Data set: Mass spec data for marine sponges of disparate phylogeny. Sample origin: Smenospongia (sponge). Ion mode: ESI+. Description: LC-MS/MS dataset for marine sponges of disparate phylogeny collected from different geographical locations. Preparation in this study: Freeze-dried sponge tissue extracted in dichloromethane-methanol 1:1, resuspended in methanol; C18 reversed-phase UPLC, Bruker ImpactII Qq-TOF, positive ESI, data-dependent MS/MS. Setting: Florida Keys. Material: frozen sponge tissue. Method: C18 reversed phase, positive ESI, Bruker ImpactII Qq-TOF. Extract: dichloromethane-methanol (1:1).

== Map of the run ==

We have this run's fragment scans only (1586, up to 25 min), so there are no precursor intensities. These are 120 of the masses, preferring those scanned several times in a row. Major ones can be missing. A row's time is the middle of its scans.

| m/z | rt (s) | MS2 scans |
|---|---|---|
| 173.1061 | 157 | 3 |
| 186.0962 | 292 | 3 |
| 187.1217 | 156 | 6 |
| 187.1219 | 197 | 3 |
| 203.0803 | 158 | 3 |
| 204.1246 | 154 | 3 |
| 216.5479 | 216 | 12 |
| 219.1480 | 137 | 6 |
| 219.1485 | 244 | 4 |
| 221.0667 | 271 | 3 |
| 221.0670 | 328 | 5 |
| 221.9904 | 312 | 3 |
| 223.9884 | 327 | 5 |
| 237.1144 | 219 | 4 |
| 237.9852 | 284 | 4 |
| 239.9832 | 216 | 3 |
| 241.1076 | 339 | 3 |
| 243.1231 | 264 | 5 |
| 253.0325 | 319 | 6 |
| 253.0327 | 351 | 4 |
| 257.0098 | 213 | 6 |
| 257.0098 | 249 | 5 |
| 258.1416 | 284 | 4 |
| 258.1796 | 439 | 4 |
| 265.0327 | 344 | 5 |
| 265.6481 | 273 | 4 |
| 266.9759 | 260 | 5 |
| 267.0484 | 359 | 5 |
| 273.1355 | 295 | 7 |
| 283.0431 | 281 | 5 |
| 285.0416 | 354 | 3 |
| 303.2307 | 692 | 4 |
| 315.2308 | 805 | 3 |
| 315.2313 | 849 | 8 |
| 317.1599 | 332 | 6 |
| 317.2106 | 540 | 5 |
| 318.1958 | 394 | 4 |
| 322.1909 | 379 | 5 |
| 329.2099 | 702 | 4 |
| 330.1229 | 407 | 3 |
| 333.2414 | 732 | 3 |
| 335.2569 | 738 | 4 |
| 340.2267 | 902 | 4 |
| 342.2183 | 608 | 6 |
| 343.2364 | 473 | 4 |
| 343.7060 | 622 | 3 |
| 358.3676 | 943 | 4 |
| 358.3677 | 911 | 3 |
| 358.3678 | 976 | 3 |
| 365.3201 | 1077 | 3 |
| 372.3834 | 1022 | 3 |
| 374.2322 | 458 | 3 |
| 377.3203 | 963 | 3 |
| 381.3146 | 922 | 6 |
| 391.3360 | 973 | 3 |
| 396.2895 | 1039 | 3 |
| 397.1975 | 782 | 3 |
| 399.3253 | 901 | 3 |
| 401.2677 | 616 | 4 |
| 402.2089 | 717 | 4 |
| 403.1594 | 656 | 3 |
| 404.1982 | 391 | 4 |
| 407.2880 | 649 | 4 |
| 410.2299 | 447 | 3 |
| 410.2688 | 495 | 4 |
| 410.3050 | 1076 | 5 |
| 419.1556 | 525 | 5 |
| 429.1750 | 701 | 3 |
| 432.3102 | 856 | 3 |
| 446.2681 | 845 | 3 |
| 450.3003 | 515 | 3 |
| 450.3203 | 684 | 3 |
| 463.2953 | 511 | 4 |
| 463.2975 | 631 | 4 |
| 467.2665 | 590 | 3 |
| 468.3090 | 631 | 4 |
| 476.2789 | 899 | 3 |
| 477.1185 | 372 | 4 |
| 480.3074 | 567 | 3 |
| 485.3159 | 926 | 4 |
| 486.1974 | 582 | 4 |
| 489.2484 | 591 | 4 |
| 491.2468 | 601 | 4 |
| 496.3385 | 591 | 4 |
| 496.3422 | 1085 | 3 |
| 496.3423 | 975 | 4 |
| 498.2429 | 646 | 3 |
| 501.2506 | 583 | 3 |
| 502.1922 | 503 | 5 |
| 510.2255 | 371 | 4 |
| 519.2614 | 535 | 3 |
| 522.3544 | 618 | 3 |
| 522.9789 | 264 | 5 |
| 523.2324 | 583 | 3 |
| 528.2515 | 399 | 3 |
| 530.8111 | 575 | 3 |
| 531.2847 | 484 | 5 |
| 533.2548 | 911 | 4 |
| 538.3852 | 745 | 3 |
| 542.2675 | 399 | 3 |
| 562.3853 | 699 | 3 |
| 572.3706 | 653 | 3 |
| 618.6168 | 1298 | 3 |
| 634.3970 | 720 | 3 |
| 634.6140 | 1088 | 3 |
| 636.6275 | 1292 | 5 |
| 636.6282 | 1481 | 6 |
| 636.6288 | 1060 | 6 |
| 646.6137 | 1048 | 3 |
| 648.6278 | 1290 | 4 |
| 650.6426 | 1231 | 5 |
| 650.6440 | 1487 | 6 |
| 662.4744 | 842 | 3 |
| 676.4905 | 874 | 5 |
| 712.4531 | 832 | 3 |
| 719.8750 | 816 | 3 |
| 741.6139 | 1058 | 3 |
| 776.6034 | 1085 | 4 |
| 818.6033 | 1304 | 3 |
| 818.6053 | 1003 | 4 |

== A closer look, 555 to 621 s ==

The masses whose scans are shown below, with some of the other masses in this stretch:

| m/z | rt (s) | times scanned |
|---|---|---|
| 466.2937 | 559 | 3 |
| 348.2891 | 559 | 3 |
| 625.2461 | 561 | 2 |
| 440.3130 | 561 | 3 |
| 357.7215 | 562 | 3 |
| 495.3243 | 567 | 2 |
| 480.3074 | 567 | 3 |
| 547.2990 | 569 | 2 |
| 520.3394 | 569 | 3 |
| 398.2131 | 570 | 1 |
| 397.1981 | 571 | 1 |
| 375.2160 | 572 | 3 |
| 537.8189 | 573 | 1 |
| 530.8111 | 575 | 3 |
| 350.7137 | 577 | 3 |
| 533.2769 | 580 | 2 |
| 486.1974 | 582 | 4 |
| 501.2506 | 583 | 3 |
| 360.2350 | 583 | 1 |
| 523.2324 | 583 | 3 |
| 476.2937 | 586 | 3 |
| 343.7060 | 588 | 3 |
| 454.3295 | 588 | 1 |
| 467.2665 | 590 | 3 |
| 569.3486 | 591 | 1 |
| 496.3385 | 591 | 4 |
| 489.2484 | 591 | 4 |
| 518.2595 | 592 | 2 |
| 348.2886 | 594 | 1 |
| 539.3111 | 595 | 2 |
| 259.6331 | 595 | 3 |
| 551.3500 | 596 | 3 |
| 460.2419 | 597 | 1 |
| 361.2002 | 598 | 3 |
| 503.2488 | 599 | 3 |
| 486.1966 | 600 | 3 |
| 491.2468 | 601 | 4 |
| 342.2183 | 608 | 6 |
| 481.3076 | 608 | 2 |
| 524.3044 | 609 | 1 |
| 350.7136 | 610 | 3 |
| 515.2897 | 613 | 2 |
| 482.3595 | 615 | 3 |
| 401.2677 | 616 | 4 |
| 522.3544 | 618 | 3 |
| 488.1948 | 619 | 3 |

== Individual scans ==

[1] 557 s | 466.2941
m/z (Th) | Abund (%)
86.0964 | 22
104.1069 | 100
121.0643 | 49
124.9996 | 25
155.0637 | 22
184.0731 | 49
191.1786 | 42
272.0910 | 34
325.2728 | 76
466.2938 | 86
Ion formula probably C22H45NO7P+. (p = 0.85). Class: Glycerophospholipids. A better scan would help confirm this.
Peaks: 86.0964 C5H12N+ | 104.1069 C5H14NO+ | 121.0643 C8H9O+ | 124.9996 C2H6O4P+ | 184.0731 C5H15NO4P+ | 325.2728 C20H37O3+ (C2H8NO4P lost) | 466.2938 precursor

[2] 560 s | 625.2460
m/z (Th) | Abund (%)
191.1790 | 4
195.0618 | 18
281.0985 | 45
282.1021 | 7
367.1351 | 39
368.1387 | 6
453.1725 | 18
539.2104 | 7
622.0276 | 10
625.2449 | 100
[M+Na]+ of C28H42O14; best candidate, uncertain: CC1CC(=O)OC(C)CC(=O)OC(C)CC(=O)OC(C)CC(=O)OC(C)CC(=O)OC(C)CC(=O)OC(C)CC(=O)O1. (p = 0.59).
Peaks: 195.0618 C8H12NaO4+ | 281.0985 C12H18NaO6+ | 367.1351 C16H24NaO8+ | 625.2449 precursor
Candidates for C28H42O14 [M+Na]+, with the chance of each: CC1CC(=O)OC(C)CC(=O)OC(C)CC(=O)OC(C)CC(=O)OC(C)CC(=O)OC(C)CC(=O)OC(C)CC(=O)O1 59% | CCC1OC(=O)C(CC)OC(=O)C(CC)OC(=O)C(CC)OC(=O)C(CC)OC(=O)C(CC)OC(=O)C(CC)OC1=O 6% | not listed 35%

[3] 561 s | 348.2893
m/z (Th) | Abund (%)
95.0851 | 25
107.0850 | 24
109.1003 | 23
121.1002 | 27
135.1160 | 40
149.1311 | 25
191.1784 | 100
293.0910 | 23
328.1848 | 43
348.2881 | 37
The ion is C22H38NO2+. (p = 1.00).
Peaks: 95.0851 C7H11+ | 107.0850 C8H11+ | 109.1003 C8H13+ | 121.1002 C9H13+ | 135.1160 C10H15+ | 149.1311 C11H17+ (C11H21NO2 lost) | 348.2881 precursor

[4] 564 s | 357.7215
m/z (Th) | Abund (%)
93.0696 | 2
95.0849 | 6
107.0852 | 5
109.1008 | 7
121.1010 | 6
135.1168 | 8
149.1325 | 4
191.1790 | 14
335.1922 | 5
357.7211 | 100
By mass alone: 149.1325 C11H17+, 135.1168 C10H15+, 121.1010 C9H13+, 109.1008 C8H13+, 107.0852 C8H11+, 95.0849 C7H11+, 93.0696 C7H9+.

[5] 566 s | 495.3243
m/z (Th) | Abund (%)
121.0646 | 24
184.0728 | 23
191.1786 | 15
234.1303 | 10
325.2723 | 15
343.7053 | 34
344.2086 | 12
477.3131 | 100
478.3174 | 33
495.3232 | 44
Likely formula C27H46N2O4S ([M+H]+, ion C27H47N2O4S+). (p = 0.76).
Peaks: 121.0646 C8H9O+ | 234.1303 C14H20NS+ | 325.2723 C20H37O3+ (C7H10N2OS lost) | 477.3131 C27H45N2O3S+ (H2O lost) | 495.3232 precursor

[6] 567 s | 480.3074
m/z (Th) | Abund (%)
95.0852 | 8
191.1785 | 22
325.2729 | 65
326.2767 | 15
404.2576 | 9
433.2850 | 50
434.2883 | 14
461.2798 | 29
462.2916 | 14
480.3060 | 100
Ion formula probably C23H47NO7P+.

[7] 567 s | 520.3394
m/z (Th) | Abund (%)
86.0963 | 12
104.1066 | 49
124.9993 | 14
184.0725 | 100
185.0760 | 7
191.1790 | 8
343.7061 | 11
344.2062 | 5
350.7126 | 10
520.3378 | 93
Level 3: LPC 18:2 | C26H50NO7P | [M+H]+.
Peaks: 86.0963 C5H12N+ | 104.1066 C5H14NO+ | 124.9993 C2H6O4P+ | 184.0725 C5H15NO4P+ | 520.3378 precursor

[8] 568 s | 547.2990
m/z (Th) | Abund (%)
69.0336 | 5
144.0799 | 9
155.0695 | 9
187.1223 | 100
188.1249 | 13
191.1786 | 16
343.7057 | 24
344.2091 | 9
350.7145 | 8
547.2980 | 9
By mass alone: 144.0799 C10H10N+, 69.0336 C4H5O+.

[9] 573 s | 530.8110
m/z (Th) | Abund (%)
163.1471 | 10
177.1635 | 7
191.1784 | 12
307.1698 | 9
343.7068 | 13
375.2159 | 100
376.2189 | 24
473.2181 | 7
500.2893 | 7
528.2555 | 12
By mass alone: 163.1471 C12H19+.

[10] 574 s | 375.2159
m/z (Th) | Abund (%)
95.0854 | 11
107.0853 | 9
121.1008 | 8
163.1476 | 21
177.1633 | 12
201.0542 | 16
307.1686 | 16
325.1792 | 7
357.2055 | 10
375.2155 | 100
The ion is C22H31O5+. (p = 1.00).
Peaks: 95.0854 C7H11+ | 107.0853 C8H11+ | 121.1008 C9H13+ | 163.1476 C12H19+ | 177.1633 C13H21+ (C9H10O5 lost) | 201.0542 C12H9O3+ (C10H22O2 lost) | 307.1686 C21H23O2+ | 325.1792 C21H25O3+ | 357.2055 C22H29O4+ (H2O lost) | 375.2155 precursor

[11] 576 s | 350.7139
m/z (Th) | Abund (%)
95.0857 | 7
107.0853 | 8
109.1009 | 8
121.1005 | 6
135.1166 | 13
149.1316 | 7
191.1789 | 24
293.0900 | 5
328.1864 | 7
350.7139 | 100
By mass alone: 149.1316 C11H17+, 135.1166 C10H15+, 121.1005 C9H13+, 109.1009 C8H13+, 107.0853 C8H11+, 95.0857 C7H11+.

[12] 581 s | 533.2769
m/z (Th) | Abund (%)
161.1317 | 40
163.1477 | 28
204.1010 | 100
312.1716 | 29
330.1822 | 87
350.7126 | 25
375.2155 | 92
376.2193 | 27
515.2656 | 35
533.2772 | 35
Losses from the precursor: H2O to 515.2656. By mass alone: 163.1477 C12H19+, 161.1317 C12H17+.

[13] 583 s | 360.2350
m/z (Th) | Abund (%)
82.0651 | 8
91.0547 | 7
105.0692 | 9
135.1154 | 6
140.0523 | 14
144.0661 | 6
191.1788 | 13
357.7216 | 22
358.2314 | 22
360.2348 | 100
Ion formula probably C22H34NOS+. A better scan would help confirm this. (p = 0.82).
Peaks: 82.0651 C5H8N+ | 91.0547 C7H7+ | 105.0692 C8H9+ | 135.1154 C10H15+ | 140.0523 C7H10NS+

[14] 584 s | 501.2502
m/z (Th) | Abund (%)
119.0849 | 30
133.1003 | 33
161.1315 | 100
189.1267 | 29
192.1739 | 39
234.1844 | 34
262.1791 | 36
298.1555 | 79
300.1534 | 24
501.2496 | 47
[M+H]+ of C28H37ClN2O4; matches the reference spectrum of COC1=CC(=O)N(C(=O)C(C)=CC(C)CCC(=CCl)CCCN(C)C(C)=O)C1Cc1ccccc1.
Peaks: 119.0849 C9H11+ | 133.1003 C10H13+ | 161.1315 C12H17+ | 189.1267 C13H17O+ | 192.1739 C13H22N+ | 234.1844 C15H24NO+ | 262.1791 C16H24NO2+ | 298.1555 C16H25ClNO2+ (piece *C(=O)C(C)=CC(C)CCC(=CCl)CCCN(C)C(C)=O) | 501.2496 precursor

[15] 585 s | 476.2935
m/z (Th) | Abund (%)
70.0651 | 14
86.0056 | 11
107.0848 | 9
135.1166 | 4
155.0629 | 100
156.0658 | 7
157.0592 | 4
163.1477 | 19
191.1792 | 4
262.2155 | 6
By mass alone: 163.1477 C12H19+, 107.0848 C8H11+, 70.0651 C4H8N+. Candidate ion formulas, none certain: C26H42N3O3S+ 0.23.

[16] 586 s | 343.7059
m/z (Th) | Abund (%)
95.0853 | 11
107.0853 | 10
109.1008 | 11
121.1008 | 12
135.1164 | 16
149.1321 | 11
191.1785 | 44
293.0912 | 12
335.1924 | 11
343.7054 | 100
By mass alone: 135.1164 C10H15+, 121.1008 C9H13+, 109.1008 C8H13+, 107.0853 C8H11+, 95.0853 C7H11+.

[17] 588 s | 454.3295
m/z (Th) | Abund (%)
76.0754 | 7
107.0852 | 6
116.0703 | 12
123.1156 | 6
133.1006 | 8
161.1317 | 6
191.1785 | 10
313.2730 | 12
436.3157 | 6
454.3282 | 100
Ion formula probably C29H44NO3+. (p = 0.79).
Peaks: 76.0754 C3H10NO+ | 107.0852 C8H11+ | 116.0703 C5H10NO2+ | 123.1156 C9H15+ | 133.1006 C10H13+ | 161.1317 C12H17+ | 313.2730 C19H37O3+ (C10H7N lost) | 454.3282 precursor
Candidates for C29H43NO3 [M+H]+, with the chance of each: CC1c2oncc2CC2(C)C1CCC1(C)C3CCC4(CO)CCC(C)(C)CC4C3C(=O)CC21 12% | CCC(CCC(C=O)C1CCC2C3CC(=NO)C4=CC(=O)C=CC4(C)C3CCC12C)C(C)C 3% | not listed 85%

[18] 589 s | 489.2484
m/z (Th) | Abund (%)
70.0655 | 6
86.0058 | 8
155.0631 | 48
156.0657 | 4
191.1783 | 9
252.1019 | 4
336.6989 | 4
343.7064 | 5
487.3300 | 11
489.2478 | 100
The ion is C25H39ClN2NaO4+. Another ion of the same compound would help confirm this.

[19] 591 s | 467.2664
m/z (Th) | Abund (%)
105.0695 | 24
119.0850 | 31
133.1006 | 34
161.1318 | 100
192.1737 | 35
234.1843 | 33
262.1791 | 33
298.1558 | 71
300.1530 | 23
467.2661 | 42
Likely formula C25H39ClN2O4 ([M+H]+, ion C25H40ClN2O4+). (p = 0.88).
Peaks: 105.0695 C8H9+ | 119.0850 C9H11+ | 133.1006 C10H13+ | 161.1318 C12H17+ | 192.1737 C13H22N+ | 234.1843 C15H24NO+ | 262.1791 C16H24NO2+ | 298.1558 C16H25ClNO2+ (C9H15NO2 lost) | 467.2661 precursor
Candidates for C25H39ClN2O4 [M+H]+, with the chance of each: Smenamide D, COC1=CC(=O)N(C(=O)C(C)=CC(C)CCC(=CCl)CCCN(C)C(C)=O)C1CC(C)C 31% | not listed 69%

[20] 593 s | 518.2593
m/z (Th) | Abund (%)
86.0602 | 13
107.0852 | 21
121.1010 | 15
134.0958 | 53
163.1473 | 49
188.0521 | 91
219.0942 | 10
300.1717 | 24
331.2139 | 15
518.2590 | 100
By mass alone: 163.1473 C12H19+, 134.0958 C9H12N+, 121.1010 C9H13+, 107.0852 C8H11+, 86.0602 C4H8NO+.

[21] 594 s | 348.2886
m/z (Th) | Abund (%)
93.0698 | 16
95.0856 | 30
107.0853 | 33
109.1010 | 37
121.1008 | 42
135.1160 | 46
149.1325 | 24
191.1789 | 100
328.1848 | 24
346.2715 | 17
The ion is C22H38NO2+. (p = 1.00).
Peaks: 93.0698 C7H9+ | 95.0856 C7H11+ | 107.0853 C8H11+ | 109.1010 C8H13+ | 121.1008 C9H13+ | 135.1160 C10H15+ | 149.1325 C11H17+ (C11H21NO2 lost)

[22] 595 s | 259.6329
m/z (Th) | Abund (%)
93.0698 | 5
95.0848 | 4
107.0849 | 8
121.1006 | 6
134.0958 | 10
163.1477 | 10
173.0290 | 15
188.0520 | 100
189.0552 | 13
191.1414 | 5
Unknown.

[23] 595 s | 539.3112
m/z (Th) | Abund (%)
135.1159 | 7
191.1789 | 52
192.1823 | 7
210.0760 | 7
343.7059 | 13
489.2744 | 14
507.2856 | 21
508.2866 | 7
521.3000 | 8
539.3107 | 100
Losses from the precursor: H2O to 521.3000, CH4O to 507.2856. By mass alone: 135.1159 C10H15+.

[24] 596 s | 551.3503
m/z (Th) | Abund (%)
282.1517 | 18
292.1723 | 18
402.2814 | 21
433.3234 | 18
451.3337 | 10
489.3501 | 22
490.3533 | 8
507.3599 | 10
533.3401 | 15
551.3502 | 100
Losses from the precursor: H2O to 533.3401, CO2 to 507.3599. Candidate ion formulas, none certain: C30H51N2O5S+ 0.71. If C30H51N2O5S+: peaks explained: 533.3401 C30H49N2O4S+, 507.3599 C29H51N2O3S+, 489.3501 C29H49N2O2S+, 451.3337 C26H47N2O2S+, 433.3234 C26H45N2OS+, 402.2814 C25H40NOS+, 292.1723 C17H26NOS+, 282.1517 C15H24NO2S+.

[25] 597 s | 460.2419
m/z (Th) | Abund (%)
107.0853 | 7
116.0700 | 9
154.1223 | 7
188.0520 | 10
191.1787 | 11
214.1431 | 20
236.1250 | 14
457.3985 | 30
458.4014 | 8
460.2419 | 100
By mass alone: 154.1223 C9H16NO+, 116.0700 C5H10NO2+, 107.0853 C8H11+.

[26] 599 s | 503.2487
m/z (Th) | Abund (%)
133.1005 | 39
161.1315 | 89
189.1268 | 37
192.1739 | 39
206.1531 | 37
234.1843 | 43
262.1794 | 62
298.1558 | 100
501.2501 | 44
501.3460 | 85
By mass alone: 161.1315 C12H17+, 133.1005 C10H13+.

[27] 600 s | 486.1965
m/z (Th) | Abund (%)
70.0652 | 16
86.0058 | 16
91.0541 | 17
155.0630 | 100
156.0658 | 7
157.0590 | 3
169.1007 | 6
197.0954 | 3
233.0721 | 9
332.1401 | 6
[M+H]+ of C26H32ClN3O2S, probably CC(=CCC(=CCl)Cc1ccccc1)C(=O)NC(C(=O)N1CCCC1c1nccs1)C(C)C. (p = 0.76).
Peaks: 70.0652 C4H8N+ pyrrolinium (proline/pyrrolidine immonium) | 86.0058 C3H4NS+ | 91.0541 C7H7+ benzyl/tropylium | 155.0630 C7H11N2S+ (piece *N1CCCC1c1nccs1) | 169.1007 C13H13+ | 233.0721 C14H14ClO+ (piece *C(=O)C(C)=CCC(=CCl)Cc1ccccc1)
Candidates for C26H32ClN3O2S [M+H]+, with the chance of each: CC(=CCC(=CCl)Cc1ccccc1)C(=O)NC(C(=O)N1CCCC1c1nccs1)C(C)C 76% | not listed 24%

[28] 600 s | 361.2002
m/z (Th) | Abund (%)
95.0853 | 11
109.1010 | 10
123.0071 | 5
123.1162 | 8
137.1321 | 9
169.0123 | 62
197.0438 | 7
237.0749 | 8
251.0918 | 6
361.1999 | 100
The ion is C21H29O5+. (p = 0.94).
Peaks: 95.0853 C7H11+ | 109.1010 C8H13+ | 123.1162 C9H15+ | 137.1321 C10H17+ | 169.0123 C7H5O5+ (C14H24 lost) | 197.0438 C9H9O5+ (C12H20 lost) | 237.0749 C12H13O5+ (C9H16 lost) | 251.0918 C13H15O5+ (C8H14 lost) | 361.1999 precursor

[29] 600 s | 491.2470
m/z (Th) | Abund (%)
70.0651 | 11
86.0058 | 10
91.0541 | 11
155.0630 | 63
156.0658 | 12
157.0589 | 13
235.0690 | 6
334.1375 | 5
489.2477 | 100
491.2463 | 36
By mass alone: 91.0541 C7H7+, 70.0651 C4H8N+.

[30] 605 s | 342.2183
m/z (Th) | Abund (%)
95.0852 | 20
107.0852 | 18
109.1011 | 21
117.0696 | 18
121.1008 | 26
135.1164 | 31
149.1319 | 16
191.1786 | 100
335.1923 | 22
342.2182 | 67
By mass alone: 149.1319 C11H17+, 135.1164 C10H15+, 121.1008 C9H13+, 117.0696 C9H9+, 109.1011 C8H13+, 107.0852 C8H11+, 95.0852 C7H11+. Candidate ion formulas, none certain: C18H33NO3P+ 0.21.

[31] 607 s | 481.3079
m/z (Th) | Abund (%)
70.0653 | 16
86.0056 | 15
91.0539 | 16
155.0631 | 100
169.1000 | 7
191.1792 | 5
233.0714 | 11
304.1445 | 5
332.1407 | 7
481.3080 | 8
By mass alone: 169.1000 C13H13+, 91.0539 C7H7+, 70.0653 C4H8N+. Candidate ion formulas, none certain: C26H45N2O4S+ 0.15.

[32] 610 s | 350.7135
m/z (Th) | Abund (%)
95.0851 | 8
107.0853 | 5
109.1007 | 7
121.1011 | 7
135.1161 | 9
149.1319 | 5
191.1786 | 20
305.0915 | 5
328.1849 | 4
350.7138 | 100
By mass alone: 149.1319 C11H17+, 135.1161 C10H15+, 121.1011 C9H13+, 109.1007 C8H13+, 107.0853 C8H11+, 95.0851 C7H11+.

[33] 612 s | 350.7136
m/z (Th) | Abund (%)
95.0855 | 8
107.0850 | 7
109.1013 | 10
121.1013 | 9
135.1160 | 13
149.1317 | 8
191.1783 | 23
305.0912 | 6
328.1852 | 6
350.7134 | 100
By mass alone: 149.1317 C11H17+, 135.1160 C10H15+, 121.1013 C9H13+, 109.1013 C8H13+, 107.0850 C8H11+, 95.0855 C7H11+.

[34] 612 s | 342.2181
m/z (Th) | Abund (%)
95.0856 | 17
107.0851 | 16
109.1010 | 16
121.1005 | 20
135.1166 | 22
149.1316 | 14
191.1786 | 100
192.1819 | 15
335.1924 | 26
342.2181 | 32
By mass alone: 149.1316 C11H17+, 135.1166 C10H15+, 121.1005 C9H13+, 109.1010 C8H13+, 107.0851 C8H11+, 95.0856 C7H11+. Candidate ion formulas, none certain: C20H28N3O2+ 0.40.

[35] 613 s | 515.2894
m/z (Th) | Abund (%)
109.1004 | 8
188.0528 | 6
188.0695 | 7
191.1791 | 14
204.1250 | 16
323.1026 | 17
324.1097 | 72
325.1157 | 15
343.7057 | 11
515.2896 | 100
By mass alone: 109.1004 C8H13+.

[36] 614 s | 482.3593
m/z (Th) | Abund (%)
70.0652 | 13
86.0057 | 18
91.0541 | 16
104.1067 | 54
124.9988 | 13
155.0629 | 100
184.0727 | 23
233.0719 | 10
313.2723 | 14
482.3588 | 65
The ion is C24H53NO6P+. (p = 0.96).
Peaks: 70.0652 C4H8N+ | 91.0541 C7H7+ | 104.1067 C5H14NO+ | 124.9988 C2H6O4P+ | 184.0727 C5H15NO4P+ | 313.2723 C19H37O3+ | 482.3588 precursor

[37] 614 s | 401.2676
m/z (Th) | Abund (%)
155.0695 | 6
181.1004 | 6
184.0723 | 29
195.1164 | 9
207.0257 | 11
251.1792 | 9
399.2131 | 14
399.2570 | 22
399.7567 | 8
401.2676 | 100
Unknown.

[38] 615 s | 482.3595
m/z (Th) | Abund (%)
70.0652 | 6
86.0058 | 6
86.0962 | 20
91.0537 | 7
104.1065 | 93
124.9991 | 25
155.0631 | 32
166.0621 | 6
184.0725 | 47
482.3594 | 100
Likely the lipid LPC O-16:0 (C24H52NO6P, [M+H]+). (p = 0.88).
Peaks: 70.0652 C4H8N+ | 86.0962 C5H12N+ | 91.0537 C7H7+ | 104.1065 C5H14NO+ | 124.9991 C2H6O4P+ | 166.0621 C5H13NO3P+ | 184.0725 C5H15NO4P+ | 482.3594 precursor

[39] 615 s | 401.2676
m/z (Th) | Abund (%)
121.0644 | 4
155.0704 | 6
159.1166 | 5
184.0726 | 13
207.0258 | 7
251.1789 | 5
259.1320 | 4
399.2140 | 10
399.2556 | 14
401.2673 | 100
By mass alone: 159.1166 C12H15+, 155.0704 C8H11O3+.

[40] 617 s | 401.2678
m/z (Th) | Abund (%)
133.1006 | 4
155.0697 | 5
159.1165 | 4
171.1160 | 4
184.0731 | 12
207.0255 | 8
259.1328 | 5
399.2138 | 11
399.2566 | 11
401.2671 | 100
By mass alone: 171.1160 C13H15+, 159.1165 C12H15+, 133.1006 C10H13+.

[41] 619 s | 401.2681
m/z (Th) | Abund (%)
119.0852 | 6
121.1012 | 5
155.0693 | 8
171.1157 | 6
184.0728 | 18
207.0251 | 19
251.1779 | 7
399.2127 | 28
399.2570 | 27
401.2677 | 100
By mass alone: 171.1157 C13H15+, 121.1012 C9H13+, 119.0852 C9H11+.

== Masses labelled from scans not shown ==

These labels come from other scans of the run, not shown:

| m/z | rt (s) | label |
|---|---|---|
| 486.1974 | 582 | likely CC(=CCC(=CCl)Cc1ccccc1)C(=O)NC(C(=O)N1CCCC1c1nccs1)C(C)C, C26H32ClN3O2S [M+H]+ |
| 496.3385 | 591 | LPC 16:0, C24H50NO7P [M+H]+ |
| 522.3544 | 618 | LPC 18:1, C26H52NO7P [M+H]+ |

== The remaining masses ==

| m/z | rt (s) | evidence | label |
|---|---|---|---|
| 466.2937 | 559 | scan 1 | tentatively C22H45NO7P+ |
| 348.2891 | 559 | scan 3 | C22H38NO2+ |
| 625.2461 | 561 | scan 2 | tentatively CC1CC(=O)OC(C)CC(=O)OC(C)CC(=O)OC(C)CC(=O)OC(C)CC(=O)OC(C)CC(=O)OC(C)CC(=O)O1, C28H42O14 [M+Na]+, usually a lab contaminant |
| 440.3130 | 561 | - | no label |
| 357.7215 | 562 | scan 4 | no label |
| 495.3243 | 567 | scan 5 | probably C27H46N2O4S [M+H]+ |
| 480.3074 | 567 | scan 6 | tentatively C23H47NO7P+ |
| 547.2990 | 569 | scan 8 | no label |
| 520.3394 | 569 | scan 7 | LPC 18:2, C26H50NO7P [M+H]+ |
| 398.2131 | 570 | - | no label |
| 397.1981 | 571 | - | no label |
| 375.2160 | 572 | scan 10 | C22H31O5+ |
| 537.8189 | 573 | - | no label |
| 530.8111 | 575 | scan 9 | no label |
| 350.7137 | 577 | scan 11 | no label |
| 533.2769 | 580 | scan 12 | no label |
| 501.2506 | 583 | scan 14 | putatively COC1=CC(=O)N(C(=O)C(C)=CC(C)CCC(=CCl)CCCN(C)C(C)=O)C1Cc1ccccc1, C28H37ClN2O4 [M+H]+ |
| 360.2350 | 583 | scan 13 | tentatively C22H34NOS+ |
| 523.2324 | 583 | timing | probably [M+Na]+ of the molecule that gives 501.2506 (C28H37ClN2O4) |
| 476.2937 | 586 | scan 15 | no label |
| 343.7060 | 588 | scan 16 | no label |
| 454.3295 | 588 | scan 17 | tentatively C29H44NO3+ |
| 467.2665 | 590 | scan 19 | probably C25H39ClN2O4 [M+H]+ |
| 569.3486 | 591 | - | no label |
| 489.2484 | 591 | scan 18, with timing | probably [M+Na]+ of the molecule that gives 467.2665 (C25H39ClN2O4) |
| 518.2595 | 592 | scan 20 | no label |
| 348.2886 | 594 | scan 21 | C22H38NO2+ |
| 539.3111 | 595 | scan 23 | no label |
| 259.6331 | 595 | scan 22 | no label |
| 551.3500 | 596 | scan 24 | no label |
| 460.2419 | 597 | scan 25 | no label |
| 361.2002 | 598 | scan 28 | C21H29O5+ |
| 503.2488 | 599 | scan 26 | no label |
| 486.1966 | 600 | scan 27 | likely CC(=CCC(=CCl)Cc1ccccc1)C(=O)NC(C(=O)N1CCCC1c1nccs1)C(C)C, C26H32ClN3O2S [M+H]+ |
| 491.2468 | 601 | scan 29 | no label |
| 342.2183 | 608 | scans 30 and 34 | no label |
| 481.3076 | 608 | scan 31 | no label |
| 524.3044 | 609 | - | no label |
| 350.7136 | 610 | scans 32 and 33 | no label |
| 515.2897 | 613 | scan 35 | no label |
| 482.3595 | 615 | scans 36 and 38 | likely LPC O-16:0, C24H52NO6P [M+H]+ |
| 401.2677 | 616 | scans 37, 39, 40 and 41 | no label |
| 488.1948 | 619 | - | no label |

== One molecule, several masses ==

- At 583 s, 2 masses probably come from one molecule, putatively COC1=CC(=O)N(C(=O)C(C)=CC(C)CCC(=CCl)CCCN(C)C(C)=O)C1Cc1ccccc1 (C28H37ClN2O4): 501.2506 [M+H]+ and 523.2324 [M+Na]+.
- At 590 s, 2 masses probably come from one molecule, C25H39ClN2O4: 467.2665 [M+H]+ and 489.2484 [M+Na]+.